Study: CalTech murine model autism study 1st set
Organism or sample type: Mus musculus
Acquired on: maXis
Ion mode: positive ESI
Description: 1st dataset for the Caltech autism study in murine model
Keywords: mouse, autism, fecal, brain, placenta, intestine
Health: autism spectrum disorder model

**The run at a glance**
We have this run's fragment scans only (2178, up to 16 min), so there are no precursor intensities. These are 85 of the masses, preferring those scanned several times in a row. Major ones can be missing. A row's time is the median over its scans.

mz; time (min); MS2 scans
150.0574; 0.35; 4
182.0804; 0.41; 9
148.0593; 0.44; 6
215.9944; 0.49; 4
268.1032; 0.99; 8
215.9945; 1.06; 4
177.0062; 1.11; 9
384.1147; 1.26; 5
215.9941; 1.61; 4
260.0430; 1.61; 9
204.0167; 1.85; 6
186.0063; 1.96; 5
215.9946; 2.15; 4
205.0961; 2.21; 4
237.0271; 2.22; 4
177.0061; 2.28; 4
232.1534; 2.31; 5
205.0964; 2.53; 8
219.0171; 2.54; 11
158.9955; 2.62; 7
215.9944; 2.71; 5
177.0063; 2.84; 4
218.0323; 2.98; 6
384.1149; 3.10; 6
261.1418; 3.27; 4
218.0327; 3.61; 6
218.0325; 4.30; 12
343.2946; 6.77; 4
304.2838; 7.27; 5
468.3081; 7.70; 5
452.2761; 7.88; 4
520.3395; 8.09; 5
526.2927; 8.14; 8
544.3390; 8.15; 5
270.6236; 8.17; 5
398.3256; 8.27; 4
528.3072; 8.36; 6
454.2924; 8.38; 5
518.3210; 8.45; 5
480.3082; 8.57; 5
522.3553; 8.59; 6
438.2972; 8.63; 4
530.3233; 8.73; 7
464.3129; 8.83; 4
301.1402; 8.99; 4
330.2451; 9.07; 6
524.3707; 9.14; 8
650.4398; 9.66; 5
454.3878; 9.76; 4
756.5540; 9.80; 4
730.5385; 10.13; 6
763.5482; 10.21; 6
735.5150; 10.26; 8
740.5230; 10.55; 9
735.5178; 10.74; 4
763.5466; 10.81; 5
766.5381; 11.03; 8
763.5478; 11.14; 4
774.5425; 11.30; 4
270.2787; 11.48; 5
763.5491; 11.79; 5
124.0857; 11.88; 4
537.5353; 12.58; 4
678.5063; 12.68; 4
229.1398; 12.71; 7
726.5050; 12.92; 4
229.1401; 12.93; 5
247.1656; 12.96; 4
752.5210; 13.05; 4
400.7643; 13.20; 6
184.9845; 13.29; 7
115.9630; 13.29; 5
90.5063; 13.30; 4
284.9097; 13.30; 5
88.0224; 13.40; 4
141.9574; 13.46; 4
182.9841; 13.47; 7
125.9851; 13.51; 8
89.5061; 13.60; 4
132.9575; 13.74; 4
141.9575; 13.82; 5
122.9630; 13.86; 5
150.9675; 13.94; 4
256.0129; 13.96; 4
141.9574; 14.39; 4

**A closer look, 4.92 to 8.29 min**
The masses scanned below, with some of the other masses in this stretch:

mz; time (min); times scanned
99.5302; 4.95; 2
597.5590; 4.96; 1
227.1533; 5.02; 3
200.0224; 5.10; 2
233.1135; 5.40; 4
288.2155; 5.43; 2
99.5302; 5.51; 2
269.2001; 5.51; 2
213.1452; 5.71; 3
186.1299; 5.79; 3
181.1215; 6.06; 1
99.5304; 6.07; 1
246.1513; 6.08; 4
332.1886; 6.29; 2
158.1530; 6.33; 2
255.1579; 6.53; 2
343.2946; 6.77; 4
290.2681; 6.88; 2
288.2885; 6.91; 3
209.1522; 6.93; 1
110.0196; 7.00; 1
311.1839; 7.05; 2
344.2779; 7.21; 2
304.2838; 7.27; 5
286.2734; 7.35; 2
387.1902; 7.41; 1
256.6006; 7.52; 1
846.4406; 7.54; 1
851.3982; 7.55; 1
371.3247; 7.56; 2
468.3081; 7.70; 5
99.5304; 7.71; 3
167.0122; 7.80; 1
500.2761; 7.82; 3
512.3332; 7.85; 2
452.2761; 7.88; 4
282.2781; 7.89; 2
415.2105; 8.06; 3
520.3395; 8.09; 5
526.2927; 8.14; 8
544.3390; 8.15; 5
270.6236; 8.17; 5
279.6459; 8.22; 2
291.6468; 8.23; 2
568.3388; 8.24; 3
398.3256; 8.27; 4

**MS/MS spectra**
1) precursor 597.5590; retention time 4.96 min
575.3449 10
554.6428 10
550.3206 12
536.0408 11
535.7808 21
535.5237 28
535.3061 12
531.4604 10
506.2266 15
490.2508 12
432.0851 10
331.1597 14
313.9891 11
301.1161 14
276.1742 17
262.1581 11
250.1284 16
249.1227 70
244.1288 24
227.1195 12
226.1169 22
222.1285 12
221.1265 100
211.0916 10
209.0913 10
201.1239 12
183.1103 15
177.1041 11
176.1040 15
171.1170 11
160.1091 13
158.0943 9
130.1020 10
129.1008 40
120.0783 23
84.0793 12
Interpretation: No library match. Formula candidates: C36H73N2O4+, score 0.10.

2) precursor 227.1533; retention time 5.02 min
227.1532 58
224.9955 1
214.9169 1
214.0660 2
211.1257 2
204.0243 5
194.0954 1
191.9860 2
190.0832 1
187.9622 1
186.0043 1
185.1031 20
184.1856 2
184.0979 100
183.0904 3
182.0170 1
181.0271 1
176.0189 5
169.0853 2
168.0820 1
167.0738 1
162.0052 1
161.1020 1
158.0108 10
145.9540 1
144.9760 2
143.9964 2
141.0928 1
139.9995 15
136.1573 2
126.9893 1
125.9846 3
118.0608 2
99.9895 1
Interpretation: Tentatively N-Isopropyl-N-phenyl-p-phenylenediamine, CC(C)Nc1ccc(Nc2ccccc2)cc1 (C15H18N2, [M+H]+). A better scan would help confirm this.
Possible structures for C15H18N2 [M+H]+ (probability): N-Isopropyl-N-phenyl-p-phenylenediamine, CC(C)Nc1ccc(Nc2ccccc2)cc1: 0.54; 4-N-phenyl-4-N-propan-2-ylbenzene-1,4-diamine, CC(C)N(c1ccccc1)c1ccc(N)cc1: 0.07; none of these: 0.39
Fragment ions: m/z 227.1532 precursor; m/z 184.0979 C12H12N2+•

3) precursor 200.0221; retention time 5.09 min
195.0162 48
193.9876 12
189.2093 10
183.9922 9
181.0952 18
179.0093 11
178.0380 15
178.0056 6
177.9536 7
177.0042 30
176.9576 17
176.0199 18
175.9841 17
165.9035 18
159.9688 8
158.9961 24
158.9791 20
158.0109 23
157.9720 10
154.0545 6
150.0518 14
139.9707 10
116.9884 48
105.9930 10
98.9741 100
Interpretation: Probably not a sample metabolite as such: calcium adduct ion, CaC6H10NO4+.

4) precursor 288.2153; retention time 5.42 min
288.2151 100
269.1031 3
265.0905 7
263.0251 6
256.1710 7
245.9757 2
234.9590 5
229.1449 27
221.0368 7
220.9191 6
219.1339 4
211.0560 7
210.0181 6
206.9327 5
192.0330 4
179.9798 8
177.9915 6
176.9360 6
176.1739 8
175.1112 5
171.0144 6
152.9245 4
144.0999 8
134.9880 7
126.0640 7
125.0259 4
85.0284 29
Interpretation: Best ion formula, uncertain: C15H30NO4+.

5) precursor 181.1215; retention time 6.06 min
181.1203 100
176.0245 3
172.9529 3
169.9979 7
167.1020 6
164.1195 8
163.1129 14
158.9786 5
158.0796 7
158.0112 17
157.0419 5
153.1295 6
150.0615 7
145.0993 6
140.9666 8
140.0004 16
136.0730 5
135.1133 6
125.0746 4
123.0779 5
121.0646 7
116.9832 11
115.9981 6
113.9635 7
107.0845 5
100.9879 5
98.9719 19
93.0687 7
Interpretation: Ion C11H17O2+, likely [M+H]+ of C11H16O2; structure open.

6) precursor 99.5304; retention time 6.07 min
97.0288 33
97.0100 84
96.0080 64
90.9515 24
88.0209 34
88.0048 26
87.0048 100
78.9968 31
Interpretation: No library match. No confident formula.

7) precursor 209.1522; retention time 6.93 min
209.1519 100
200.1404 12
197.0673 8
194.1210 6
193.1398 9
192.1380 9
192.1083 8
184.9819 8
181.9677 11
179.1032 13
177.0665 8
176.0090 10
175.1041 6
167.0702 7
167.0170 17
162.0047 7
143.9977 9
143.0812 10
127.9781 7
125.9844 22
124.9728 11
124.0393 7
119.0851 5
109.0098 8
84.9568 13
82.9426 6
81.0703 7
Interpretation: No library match. No confident formula.

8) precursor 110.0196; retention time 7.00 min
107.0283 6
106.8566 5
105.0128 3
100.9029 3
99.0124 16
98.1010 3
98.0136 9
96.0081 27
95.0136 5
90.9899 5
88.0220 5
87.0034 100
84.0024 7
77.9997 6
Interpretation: Likely inorganic or metal-containing ion. A better scan would help confirm this.

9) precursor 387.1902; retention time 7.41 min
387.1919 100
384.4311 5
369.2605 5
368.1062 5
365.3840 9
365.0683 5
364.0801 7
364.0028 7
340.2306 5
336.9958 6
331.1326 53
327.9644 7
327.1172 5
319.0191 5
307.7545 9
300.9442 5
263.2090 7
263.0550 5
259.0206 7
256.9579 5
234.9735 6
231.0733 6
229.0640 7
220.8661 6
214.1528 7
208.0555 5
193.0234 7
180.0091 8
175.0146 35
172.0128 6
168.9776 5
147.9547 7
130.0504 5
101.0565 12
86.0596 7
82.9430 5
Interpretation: Best ion formula, uncertain: C21H27N2O5+.

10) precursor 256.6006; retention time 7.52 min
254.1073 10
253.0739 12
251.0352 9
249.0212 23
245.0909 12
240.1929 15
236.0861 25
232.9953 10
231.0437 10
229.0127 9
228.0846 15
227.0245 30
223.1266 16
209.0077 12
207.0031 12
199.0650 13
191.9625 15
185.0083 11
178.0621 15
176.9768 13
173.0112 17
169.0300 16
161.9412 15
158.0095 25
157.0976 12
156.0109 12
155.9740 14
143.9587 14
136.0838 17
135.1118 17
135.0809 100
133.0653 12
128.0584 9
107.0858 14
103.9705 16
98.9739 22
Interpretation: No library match. No confident formula.

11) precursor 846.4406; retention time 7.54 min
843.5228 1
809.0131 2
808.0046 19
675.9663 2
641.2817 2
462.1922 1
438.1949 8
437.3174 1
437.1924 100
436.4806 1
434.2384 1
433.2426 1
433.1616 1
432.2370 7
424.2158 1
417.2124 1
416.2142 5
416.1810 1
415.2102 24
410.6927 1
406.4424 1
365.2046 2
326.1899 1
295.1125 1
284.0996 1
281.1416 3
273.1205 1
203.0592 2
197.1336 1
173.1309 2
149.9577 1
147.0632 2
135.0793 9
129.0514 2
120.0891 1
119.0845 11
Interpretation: Best ion formula, uncertain: C48H64NO12+. This ion alone may not settle the call.
Fragment ions: m/z 437.1924 C26H29O6+; m/z 432.2370 C24H34NO6+; m/z 415.2102 C24H31O6+; m/z 135.0793 C9H11O+; m/z 119.0845 C9H11+

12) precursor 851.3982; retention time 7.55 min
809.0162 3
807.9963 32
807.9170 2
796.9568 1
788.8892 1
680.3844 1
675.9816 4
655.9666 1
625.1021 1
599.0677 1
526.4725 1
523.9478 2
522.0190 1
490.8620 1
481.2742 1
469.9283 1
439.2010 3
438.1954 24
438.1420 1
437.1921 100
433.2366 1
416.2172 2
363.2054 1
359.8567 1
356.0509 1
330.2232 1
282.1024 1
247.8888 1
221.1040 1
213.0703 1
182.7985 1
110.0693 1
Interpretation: Best ion formula, uncertain: C48H60NaO12+.

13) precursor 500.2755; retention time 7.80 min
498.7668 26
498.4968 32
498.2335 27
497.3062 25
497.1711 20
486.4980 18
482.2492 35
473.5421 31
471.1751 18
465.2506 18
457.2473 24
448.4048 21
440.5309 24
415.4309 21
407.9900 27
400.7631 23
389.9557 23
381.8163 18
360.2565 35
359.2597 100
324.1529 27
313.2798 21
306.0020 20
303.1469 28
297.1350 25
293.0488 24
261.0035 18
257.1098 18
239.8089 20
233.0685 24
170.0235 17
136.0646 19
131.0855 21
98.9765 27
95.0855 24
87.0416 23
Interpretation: Fragments are those of a lysophosphatidylethanolamine. Mass fits LPE 20:5, C25H42NO7P, as [M+H]+. Double-bond position and branching are not determined.
Fragment ions: m/z 324.1529 C13H27NO6P+; m/z 303.1469 C17H21NO4+•; m/z 233.0685 C12H11NO4+•; m/z 131.0855 C10H11+; m/z 95.0855 C7H11+

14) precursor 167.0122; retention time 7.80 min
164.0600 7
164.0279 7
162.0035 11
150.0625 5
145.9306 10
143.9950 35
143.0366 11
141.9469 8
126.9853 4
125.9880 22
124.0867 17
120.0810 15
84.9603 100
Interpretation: Likely inorganic or metal-containing ion.

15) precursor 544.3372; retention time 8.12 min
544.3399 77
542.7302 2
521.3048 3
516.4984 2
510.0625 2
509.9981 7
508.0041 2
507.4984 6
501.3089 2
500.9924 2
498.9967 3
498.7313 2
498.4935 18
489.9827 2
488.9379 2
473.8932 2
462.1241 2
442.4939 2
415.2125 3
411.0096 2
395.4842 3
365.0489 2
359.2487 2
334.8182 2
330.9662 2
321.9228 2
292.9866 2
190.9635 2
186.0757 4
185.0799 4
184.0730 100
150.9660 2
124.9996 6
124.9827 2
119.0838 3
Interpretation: A weak lead: LPC 20:4, C28H50NO7P, [M+H]+. A better scan would help confirm this.
Fragment ions: m/z 544.3399 precursor; m/z 184.0730 C5H15NO4P+; m/z 124.9996 C2H6O4P+

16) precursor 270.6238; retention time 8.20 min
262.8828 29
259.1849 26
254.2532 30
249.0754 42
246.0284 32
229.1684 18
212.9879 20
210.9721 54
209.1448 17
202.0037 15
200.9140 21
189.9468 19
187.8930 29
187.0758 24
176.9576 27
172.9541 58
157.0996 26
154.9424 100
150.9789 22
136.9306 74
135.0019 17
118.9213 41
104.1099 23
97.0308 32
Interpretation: Likely inorganic or metal-containing ion. A better scan would help confirm this.

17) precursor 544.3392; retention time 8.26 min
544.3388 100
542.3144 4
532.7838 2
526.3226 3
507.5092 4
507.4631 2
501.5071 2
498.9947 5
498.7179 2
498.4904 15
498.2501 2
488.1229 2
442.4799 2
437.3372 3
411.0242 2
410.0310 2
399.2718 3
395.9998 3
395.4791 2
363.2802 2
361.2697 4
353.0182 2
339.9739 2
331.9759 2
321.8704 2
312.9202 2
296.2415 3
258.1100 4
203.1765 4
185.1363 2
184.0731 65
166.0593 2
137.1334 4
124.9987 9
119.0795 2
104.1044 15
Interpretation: A weak lead: LPC 20:4, C28H50NO7P, [M+H]+.
Fragment ions: m/z 544.3388 precursor; m/z 526.3226 C28H49NO6P+ loss of H2O; m/z 361.2697 C23H37O3+; m/z 184.0731 C5H15NO4P+; m/z 124.9987 C2H6O4P+

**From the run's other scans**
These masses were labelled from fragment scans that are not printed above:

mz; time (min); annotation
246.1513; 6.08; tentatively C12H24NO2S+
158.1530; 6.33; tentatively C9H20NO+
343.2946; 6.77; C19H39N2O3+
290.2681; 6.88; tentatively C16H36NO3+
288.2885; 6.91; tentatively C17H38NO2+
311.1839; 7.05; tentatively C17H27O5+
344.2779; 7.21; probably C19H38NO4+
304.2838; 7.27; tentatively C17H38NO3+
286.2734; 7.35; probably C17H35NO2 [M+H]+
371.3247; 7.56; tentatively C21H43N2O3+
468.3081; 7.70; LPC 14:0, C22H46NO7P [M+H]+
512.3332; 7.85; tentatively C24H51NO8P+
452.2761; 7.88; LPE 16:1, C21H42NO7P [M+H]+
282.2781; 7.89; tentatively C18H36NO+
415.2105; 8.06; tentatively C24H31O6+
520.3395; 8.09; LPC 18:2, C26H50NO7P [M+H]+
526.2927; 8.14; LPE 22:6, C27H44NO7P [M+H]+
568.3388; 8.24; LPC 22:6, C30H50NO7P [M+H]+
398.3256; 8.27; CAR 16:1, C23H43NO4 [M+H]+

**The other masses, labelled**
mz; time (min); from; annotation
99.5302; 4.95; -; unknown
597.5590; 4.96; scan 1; unknown
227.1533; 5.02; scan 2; tentatively N-Isopropyl-N-phenyl-p-phenylenediamine, C15H18N2 [M+H]+, usually a lab contaminant
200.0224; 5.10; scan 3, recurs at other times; probably a calcium adduct ion (perhaps background, or a peak's tail)
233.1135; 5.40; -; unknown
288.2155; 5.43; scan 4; tentatively C15H30NO4+
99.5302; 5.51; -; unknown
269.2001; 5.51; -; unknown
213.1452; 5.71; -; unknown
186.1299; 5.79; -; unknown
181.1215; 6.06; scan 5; probably C11H16O2 [M+H]+
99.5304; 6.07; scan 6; unknown
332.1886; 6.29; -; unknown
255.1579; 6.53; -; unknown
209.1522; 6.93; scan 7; unknown
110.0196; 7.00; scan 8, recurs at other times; probably an inorganic or metal-containing ion (perhaps background, or a peak's tail)
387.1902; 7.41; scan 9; tentatively C21H27N2O5+
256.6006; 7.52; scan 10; unknown
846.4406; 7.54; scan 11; tentatively C48H64NO12+
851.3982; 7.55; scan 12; tentatively C48H60NaO12+
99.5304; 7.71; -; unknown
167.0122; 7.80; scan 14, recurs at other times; probably an inorganic or metal-containing ion (perhaps background, or a peak's tail)
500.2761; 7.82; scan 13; LPE 20:5, C25H42NO7P [M+H]+
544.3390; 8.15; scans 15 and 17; tentatively LPC 20:4, C28H50NO7P [M+H]+
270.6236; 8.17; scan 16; probably an inorganic or metal-containing ion
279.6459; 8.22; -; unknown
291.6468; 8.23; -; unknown